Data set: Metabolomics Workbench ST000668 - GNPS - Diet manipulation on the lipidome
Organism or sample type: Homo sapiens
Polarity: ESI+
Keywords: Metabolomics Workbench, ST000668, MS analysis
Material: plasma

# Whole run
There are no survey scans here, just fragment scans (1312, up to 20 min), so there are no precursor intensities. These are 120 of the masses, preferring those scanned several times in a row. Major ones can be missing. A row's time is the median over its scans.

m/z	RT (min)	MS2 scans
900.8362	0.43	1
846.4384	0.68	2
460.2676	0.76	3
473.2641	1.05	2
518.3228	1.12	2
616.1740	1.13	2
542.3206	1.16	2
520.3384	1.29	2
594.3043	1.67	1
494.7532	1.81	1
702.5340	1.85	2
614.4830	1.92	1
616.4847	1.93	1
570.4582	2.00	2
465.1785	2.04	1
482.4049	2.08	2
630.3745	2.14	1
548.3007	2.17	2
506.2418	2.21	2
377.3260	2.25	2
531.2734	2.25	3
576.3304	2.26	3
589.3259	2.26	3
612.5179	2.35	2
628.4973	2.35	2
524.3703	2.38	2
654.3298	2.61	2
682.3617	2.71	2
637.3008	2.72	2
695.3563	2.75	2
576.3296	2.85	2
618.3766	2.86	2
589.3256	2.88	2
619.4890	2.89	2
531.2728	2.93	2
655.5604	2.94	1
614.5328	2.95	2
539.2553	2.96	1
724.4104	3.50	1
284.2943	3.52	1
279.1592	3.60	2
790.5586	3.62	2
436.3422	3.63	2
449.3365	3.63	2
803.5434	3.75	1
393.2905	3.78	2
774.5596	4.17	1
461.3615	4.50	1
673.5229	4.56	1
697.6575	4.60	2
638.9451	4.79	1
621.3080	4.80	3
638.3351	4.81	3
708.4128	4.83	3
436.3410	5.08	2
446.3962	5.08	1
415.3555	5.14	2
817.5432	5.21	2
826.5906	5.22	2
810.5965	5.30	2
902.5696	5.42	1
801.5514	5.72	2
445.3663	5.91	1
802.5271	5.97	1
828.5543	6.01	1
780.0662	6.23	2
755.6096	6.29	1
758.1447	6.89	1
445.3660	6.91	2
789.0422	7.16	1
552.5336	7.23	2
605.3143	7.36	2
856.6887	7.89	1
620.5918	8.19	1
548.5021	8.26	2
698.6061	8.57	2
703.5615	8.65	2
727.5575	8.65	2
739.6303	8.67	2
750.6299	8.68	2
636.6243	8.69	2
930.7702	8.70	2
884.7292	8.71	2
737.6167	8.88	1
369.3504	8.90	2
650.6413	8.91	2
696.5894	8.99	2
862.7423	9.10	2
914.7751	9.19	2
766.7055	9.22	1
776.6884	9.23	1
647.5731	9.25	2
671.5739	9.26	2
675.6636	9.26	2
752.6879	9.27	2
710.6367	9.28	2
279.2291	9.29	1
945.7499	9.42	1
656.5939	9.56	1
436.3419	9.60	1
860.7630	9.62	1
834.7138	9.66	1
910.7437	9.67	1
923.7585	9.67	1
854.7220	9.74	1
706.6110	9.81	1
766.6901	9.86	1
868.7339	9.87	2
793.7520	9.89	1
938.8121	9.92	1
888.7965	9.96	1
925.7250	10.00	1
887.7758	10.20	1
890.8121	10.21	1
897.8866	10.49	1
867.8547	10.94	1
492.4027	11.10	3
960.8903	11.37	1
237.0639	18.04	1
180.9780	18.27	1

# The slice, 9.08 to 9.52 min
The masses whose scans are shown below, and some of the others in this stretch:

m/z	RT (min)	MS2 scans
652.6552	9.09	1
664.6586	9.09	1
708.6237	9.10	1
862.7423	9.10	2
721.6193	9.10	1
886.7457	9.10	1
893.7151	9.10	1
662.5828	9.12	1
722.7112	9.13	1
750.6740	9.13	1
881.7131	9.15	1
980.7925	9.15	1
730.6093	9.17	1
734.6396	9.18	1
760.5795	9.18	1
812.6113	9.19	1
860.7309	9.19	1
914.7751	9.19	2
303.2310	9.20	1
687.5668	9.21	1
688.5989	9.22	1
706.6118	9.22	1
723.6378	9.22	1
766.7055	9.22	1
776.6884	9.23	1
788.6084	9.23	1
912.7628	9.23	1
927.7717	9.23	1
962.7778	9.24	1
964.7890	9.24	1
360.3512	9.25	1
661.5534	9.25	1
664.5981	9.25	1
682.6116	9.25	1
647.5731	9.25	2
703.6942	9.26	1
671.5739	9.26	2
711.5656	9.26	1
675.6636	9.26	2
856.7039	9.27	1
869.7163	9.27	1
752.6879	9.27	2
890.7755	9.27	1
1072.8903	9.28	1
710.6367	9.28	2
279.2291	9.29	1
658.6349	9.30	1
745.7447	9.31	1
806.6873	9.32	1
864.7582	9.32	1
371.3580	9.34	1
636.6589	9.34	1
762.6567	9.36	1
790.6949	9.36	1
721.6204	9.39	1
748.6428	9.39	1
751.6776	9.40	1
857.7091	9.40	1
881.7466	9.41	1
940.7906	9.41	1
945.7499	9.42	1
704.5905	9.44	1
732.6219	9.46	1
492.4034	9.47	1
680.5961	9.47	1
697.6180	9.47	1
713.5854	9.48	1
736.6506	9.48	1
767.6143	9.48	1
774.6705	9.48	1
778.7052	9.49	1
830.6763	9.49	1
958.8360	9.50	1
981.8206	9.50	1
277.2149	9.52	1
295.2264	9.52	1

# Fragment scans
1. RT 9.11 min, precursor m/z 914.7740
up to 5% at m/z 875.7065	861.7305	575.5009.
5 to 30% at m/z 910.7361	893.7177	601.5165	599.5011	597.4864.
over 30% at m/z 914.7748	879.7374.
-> The ion is C57H104NO7+.

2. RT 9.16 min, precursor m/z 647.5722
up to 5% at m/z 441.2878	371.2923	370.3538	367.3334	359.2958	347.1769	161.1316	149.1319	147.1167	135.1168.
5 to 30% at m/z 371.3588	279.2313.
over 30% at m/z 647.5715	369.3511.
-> Likely the lipid CE 18:3 (C45H74O2, [M+H]+).
Peak formulas, by exact mass: 135.1168: C10H15+; 147.1167: C11H15+; 149.1319: C11H17+; 161.1316: C12H17+; 279.2313: C18H31O2+; 359.2958: C24H39O2+; 367.3334: C27H43+; 369.3511: C27H45+; 371.2923: C25H39O2+; 647.5715: C45H75O2+ (precursor)

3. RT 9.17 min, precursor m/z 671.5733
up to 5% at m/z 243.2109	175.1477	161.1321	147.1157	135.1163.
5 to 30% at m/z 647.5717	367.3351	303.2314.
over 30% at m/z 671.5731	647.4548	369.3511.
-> A weak lead: CE 20:5, C47H74O2, [M+H]+.
Peak formulas, by exact mass: 303.2314: C20H31O2+; 367.3351: C27H43+; 369.3511: C27H45+; 671.5731: C47H75O2+ (precursor)

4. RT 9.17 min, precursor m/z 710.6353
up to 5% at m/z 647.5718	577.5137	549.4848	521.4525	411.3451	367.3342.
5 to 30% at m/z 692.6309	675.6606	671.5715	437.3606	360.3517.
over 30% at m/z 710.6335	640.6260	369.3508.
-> Best ion formula, uncertain: C47H82NO3+. What was isolated is the M+2 isotope of that ion.

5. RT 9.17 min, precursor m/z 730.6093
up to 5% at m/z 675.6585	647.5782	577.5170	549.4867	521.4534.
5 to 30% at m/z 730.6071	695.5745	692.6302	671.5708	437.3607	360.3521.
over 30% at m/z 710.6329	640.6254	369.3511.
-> Best ion formula, uncertain: C47H81NNaO3+. Another ion of the same compound would help confirm this.
Peak formulas, by exact mass: 671.5708: C45H76NaO2+ (C2H5NO lost); 730.6071: C47H81NNaO3+ (precursor)

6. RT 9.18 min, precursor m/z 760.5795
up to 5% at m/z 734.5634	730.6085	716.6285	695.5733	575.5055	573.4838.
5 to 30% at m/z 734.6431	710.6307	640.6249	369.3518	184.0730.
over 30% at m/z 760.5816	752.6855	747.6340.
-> The ion is C42H83NO8P+. A better scan would help confirm this.

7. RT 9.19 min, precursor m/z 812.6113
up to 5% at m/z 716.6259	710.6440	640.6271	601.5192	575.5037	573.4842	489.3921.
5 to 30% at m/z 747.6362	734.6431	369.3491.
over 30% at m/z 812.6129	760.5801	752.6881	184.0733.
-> A weak lead: PC 38:3, C46H86NO8P, [M+H]+.
Peak formulas, by exact mass: 184.0733: C5H15NO4P+; 369.3491: C27H45+; 575.5037: C37H67O4+; 760.5801: C42H83NO8P+ (C4H4 lost); 812.6129: C46H87NO8P+ (precursor)

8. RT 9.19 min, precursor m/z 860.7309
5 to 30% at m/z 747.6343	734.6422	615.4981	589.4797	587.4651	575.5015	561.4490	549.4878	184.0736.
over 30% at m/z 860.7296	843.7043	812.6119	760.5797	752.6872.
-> The ion is C53H98NO7+. Class: Glycerolipids. A better scan would help confirm this.
Peak formulas, by exact mass: 549.4878: C35H65O4+; 561.4490: C35H61O5+; 575.5015: C37H67O4+; 587.4651: C37H63O5+; 589.4797: C37H65O5+; 615.4981: C39H67O5+; 734.6422: C46H86O6+•; 747.6343: C50H83O4+; 752.6872: C50H90NO3+ (C3H8O4 lost); 843.7043: C53H95O7+ (NH3 lost); 860.7296: C53H98NO7+ (precursor)

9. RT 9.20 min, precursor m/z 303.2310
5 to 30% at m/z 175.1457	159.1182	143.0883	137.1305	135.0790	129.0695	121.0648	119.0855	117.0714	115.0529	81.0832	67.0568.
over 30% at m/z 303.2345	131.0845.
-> The ion is C20H31O2+. A better scan would help confirm this.

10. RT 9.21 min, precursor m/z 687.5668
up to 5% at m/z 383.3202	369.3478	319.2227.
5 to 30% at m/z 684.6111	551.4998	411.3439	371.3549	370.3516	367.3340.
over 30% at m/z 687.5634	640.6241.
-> The ion is C45H76NaO3+. Another ion of the same compound would help confirm this. Some main peaks are unassigned, so the spectrum may be mixed.

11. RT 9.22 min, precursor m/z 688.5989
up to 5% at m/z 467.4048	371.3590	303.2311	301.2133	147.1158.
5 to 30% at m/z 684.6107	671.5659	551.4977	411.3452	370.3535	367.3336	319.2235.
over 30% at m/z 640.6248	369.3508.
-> Comes out with scan 3, and together they fit one molecule, C47H74O2, as [M+H]+ there and [M+NH4]+ here. Level 3: CE 20:5 | C47H74O2 | [M+NH4]+.
Peak formulas, by exact mass: 367.3336: C27H43+; 369.3508: C27H45+

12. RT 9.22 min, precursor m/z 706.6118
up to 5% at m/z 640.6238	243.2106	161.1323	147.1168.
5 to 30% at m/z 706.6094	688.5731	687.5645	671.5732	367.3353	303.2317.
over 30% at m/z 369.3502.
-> [M+NH4]+ of CE 20:4;O, C47H76O3.
Peak formulas, by exact mass: 303.2317: C20H31O2+; 367.3353: C27H43+; 369.3502: C27H45+; 671.5732: C47H75O2+ (H2O + NH3 lost); 706.6094: C47H80NO3+ (precursor)

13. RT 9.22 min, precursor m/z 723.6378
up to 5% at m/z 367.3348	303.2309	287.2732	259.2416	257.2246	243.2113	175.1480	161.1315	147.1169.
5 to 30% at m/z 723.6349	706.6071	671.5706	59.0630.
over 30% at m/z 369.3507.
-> Best ion formula, uncertain: C47H83N2O3+. Another ion of the same compound would help confirm this.
Peak formulas, by exact mass: 161.1315: C12H17+; 369.3507: C27H45+; 723.6349: C47H83N2O3+ (precursor)

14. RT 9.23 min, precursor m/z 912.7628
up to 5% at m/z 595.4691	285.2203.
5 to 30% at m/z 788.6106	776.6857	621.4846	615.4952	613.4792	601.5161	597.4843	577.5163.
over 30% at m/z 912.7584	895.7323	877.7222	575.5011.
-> Best ion formula, uncertain: C57H102NO7+.
Peak formulas, by exact mass: 285.2203: C20H29O+; 575.5011: C37H67O4+; 577.5163: C37H69O4+; 595.4691: C39H63O4+; 597.4843: C39H65O4+; 601.5161: C39H69O4+; 613.4792: C39H65O5+; 615.4952: C39H67O5+; 877.7222: C57H97O6+ (H2O + NH3 lost); 895.7323: C57H99O7+ (NH3 lost); 912.7584: C57H102NO7+ (precursor)

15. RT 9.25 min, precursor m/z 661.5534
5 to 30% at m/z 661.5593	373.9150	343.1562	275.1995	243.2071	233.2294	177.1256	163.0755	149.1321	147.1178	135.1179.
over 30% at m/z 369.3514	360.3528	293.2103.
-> Fragments with one fitting formula: 149.1321 C11H17+, 147.1178 C11H15+, 135.1179 C10H15+.

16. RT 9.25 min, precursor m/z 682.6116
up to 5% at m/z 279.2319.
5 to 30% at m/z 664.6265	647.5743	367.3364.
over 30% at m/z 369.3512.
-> [M+NH4]+ of CE 18:2;O, C45H76O3.
Peak formulas, by exact mass: 367.3364: C27H43+; 369.3512: C27H45+; 647.5743: C45H75O2+ (H2O + NH3 lost)

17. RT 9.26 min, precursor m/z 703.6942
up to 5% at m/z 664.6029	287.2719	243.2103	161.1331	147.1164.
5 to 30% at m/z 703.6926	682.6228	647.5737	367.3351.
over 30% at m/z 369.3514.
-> Ranked ion formulas (unconfirmed): C47H91O3+ 0.57. The first would be C47H90O3 as [M+H]+. Under C47H91O3+: fragments: 369.3514 C27H45+, 367.3351 C27H43+.

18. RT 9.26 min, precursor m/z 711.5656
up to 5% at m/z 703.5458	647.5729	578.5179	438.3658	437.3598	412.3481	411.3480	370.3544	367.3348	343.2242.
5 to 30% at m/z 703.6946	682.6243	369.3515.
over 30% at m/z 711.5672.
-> Elutes with scan 12, and the two masses fit one molecule, C47H76O3, as [M+NH4]+ there and [M+Na]+ here. Likely the lipid CE 20:4;O (C47H76O3, [M+Na]+).

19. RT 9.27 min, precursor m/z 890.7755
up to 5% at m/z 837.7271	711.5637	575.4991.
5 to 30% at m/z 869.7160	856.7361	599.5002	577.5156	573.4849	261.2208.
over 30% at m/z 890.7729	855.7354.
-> The ion is C55H104NO7+.

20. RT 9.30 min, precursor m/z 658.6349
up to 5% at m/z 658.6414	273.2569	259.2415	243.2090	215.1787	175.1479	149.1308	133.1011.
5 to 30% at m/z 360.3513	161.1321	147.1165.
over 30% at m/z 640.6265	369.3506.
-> Neutral losses: H2O to 640.6265. Fragments with one fitting formula: 161.1321 C12H17+, 147.1165 C11H15+.

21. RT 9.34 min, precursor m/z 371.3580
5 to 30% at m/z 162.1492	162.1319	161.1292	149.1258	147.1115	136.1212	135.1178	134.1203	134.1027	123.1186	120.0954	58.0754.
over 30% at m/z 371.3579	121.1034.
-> Fragments with one fitting formula: 162.1492 C8H20NO2+, 135.1178 C10H15+.

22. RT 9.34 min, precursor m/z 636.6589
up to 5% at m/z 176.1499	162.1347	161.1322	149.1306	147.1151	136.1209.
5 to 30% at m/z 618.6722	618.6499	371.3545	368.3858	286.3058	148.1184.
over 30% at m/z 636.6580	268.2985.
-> Neutral losses: H2O to 618.6499. Fragments with one fitting formula: 161.1322 C12H17+.

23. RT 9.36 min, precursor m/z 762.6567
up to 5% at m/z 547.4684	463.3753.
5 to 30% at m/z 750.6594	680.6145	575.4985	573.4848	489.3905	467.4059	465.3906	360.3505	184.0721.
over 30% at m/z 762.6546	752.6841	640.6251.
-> Best ion formula, uncertain: C47H88NO6+.
Peak formulas, by exact mass: 489.3905: C31H53O4+; 573.4848: C37H65O4+ (C10H23NO2 lost); 640.6251: C40H82NO4+ (C7H6O2 lost); 680.6145: C42H82NO5+ (C5H6O lost); 762.6546: C47H88NO6+ (precursor)

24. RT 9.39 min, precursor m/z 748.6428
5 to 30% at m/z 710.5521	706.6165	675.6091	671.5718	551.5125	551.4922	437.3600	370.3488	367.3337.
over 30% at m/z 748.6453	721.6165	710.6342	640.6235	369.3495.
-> Best ion formula, uncertain: C46H86NO6+.
Peak formulas, by exact mass: 367.3337: C27H43+; 369.3495: C27H45+; 370.3488: C26H44N+; 437.3600: C27H49O4+; 640.6235: C40H82NO4+ (C6H4O2 lost); 710.6342: C43H84NO6+ (C3H2 lost); 721.6165: C44H83NO6+•; 748.6453: C46H86NO6+ (precursor)

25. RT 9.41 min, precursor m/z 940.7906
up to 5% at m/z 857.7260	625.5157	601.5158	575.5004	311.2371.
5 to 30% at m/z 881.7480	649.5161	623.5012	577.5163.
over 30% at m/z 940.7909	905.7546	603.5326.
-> Best ion formula, uncertain: C59H106NO7+. Class: Glycerolipids.
Peak formulas, by exact mass: 577.5163: C37H69O4+; 603.5326: C39H71O4+; 623.5012: C41H67O4+; 881.7480: C56H99NO6+•; 905.7546: C59H101O6+ (H2O + NH3 lost); 940.7909: C59H106NO7+ (precursor)

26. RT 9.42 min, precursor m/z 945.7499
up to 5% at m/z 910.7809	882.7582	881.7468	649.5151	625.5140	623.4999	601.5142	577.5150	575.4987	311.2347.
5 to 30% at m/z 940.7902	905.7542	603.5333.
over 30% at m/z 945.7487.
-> Best ion formula, uncertain: C59H102NaO7+.
Peak formulas, by exact mass: 577.5150: C35H70NaO4+; 945.7487: C59H102NaO7+ (precursor)

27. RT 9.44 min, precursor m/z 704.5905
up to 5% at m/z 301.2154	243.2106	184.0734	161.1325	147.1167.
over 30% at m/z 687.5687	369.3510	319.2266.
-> Likely the lipid CE 20:5;O (C47H74O3, [M+NH4]+).
Peak formulas, by exact mass: 301.2154: C20H29O2+; 319.2266: C20H31O3+; 369.3510: C27H45+; 687.5687: C47H75O3+ (NH3 lost)

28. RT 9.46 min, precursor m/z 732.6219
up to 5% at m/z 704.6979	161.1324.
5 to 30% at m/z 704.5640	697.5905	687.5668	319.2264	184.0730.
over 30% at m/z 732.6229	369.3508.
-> Neutral losses: C2H7N to 687.5668. Ranked ion formulas (unconfirmed): C42H87NO6P+ 0.40.

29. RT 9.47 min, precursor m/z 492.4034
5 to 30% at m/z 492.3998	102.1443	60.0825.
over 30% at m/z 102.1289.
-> Best ion formula, uncertain: C30H54NO4+.
Peak formulas, by exact mass: 102.1289: C6H16N+; 492.3998: C30H54NO4+ (precursor)

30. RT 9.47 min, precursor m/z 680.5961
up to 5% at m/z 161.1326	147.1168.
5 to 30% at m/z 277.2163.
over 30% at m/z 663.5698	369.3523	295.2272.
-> Ion C45H78NO3+, likely [M+NH4]+ of C45H74O3; structure open.
Candidates for C45H74O3 [M+NH4]+, with the chance of each: CCCCCc1oc(CCCCCCC(=O)OC2CCC3(C)C(=CCC4C3CCC3(C)C(C(C)CCCC(C)C)CCC43)C2)c(C)c1C 0.14; CCCc1oc(CCCCCCCCC(=O)OC2CCC3(C)C(=CCC4C3CCC3(C)C(C(C)CCCC(C)C)CCC43)C2)c(C)c1C 0.10; none of these 0.76
Peak formulas, by exact mass: 277.2163: C18H29O2+; 295.2272: C18H31O3+; 369.3523: C27H45+; 663.5698: C45H75O3+ (NH3 lost)

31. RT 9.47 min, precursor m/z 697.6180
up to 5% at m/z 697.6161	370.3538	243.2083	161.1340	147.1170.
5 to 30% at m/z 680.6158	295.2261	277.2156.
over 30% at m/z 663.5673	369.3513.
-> Best ion formula, uncertain: C45H81N2O3+. Another ion of the same compound would help confirm this.
Peak formulas, by exact mass: 277.2156: C18H29O2+; 295.2261: C18H31O3+; 369.3513: C27H45+

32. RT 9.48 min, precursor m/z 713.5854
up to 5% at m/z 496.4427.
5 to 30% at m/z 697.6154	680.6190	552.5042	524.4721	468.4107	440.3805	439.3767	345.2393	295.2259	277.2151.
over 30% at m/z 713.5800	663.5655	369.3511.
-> Best ion formula, uncertain: C47H78NaO3+. Another ion of the same compound would help confirm this.
Peak formulas, by exact mass: 345.2393: C20H34NaO3+; 663.5655: C43H76NaO3+ (C4H2 lost); 713.5800: C47H78NaO3+ (precursor)

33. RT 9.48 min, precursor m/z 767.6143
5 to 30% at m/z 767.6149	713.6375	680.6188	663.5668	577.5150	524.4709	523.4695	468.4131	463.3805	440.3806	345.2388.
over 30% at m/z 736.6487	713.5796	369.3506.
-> Ion C47H84NaO6+, likely [M+Na]+ of C47H84O6; structure open. A better scan would help confirm this.
Peak formulas, by exact mass: 345.2388: C20H34NaO3+; 463.3805: C29H51O4+; 577.5150: C35H70NaO4+ (C12H14O2 lost); 767.6149: C47H84NaO6+ (precursor)

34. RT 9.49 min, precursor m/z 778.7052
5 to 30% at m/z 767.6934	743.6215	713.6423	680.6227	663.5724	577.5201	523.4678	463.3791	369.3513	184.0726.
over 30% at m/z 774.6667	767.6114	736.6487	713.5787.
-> Unknown.

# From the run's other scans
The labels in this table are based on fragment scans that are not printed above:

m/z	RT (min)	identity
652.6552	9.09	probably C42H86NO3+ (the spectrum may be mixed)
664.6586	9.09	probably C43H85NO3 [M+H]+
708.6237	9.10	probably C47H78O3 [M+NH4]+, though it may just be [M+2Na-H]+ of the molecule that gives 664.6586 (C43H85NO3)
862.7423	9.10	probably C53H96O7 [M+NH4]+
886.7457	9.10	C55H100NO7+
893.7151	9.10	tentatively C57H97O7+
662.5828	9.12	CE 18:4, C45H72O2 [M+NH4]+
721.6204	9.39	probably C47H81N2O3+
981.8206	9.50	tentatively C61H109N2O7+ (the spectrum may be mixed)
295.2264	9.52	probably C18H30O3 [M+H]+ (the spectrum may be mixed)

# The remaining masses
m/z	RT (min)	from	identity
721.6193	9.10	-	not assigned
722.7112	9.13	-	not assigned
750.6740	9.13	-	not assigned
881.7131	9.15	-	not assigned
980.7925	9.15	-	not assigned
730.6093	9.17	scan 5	tentatively C47H81NNaO3+
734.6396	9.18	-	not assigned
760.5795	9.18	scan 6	probably C42H83NO8P+
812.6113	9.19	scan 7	tentatively PC 38:3, C46H86NO8P [M+H]+
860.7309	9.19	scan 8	probably C53H98NO7+
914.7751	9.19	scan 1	probably C57H104NO7+
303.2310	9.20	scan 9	probably C20H31O2+
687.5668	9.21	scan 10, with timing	probably [M+Na]+ of the molecule that gives 682.6116 (CE 18:2;O)
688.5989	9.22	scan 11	CE 20:5, C47H74O2 [M+NH4]+
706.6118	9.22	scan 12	CE 20:4;O, C47H76O3 [M+NH4]+
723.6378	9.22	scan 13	tentatively C47H83N2O3+
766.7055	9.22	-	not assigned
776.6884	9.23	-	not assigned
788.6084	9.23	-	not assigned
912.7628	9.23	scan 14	tentatively C57H102NO7+
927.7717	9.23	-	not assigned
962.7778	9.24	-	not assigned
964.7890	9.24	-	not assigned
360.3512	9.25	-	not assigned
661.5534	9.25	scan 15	not assigned
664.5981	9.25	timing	probably [M+NH4]+ of the molecule that gives 647.5731 (likely CE 18:3)
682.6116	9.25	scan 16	CE 18:2;O, C45H76O3 [M+NH4]+
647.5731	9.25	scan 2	likely CE 18:3, C45H74O2 [M+H]+
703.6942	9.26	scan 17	not assigned
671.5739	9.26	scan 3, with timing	probably [M+H]+ of the molecule that gives 688.5989 (CE 20:5)
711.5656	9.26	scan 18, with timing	probably [M+Na]+ of the molecule that gives 706.6118 (CE 20:4;O)
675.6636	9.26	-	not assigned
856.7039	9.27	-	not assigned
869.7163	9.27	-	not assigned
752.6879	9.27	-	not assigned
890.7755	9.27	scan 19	probably C55H104NO7+
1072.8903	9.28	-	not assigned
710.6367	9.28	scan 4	perhaps an isotope peak of C47H82NO3+
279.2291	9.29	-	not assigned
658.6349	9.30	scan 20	not assigned
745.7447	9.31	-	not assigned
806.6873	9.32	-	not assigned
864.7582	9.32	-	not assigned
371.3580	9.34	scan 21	not assigned
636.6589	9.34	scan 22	not assigned
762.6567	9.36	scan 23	tentatively C47H88NO6+
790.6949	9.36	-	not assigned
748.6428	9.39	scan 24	tentatively C46H86NO6+
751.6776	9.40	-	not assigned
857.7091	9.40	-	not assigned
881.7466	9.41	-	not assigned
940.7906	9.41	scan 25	tentatively C59H106NO7+
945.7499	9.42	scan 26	tentatively C59H102NaO7+
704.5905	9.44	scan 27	likely CE 20:5;O, C47H74O3 [M+NH4]+
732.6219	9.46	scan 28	not assigned
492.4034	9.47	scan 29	tentatively C30H54NO4+
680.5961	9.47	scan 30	probably C45H74O3 [M+NH4]+
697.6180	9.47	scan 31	tentatively C45H81N2O3+
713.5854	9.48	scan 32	tentatively C47H78NaO3+
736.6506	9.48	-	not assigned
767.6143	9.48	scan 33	probably C47H84O6 [M+Na]+
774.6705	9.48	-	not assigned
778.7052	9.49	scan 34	not assigned
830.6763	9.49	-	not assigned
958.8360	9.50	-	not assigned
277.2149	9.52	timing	probably [M+H-H2O]+ of the molecule that gives 295.2264 (C18H30O3)

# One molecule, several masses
- At 9.22 min, 2 masses probably come from one molecule, CE 20:5 (C47H74O2): 688.5989 [M+NH4]+ and 671.5739 [M+H]+.
- At 9.22 min, 2 masses probably come from one molecule, CE 20:4;O (C47H76O3): 706.6118 [M+NH4]+ and 711.5656 [M+Na]+.
- At 9.25 min, 2 masses probably come from one molecule, CE 18:2;O (C45H76O3): 682.6116 [M+NH4]+ and 687.5668 [M+Na]+.
- At 9.25 min, 2 masses probably come from one molecule, likely CE 18:3 (C45H74O2): 647.5731 [M+H]+ and 664.5981 [M+NH4]+.
- At 9.52 min, 2 masses probably come from one molecule, C18H30O3: 295.2264 [M+H]+ and 277.2149 [M+H-H2O]+.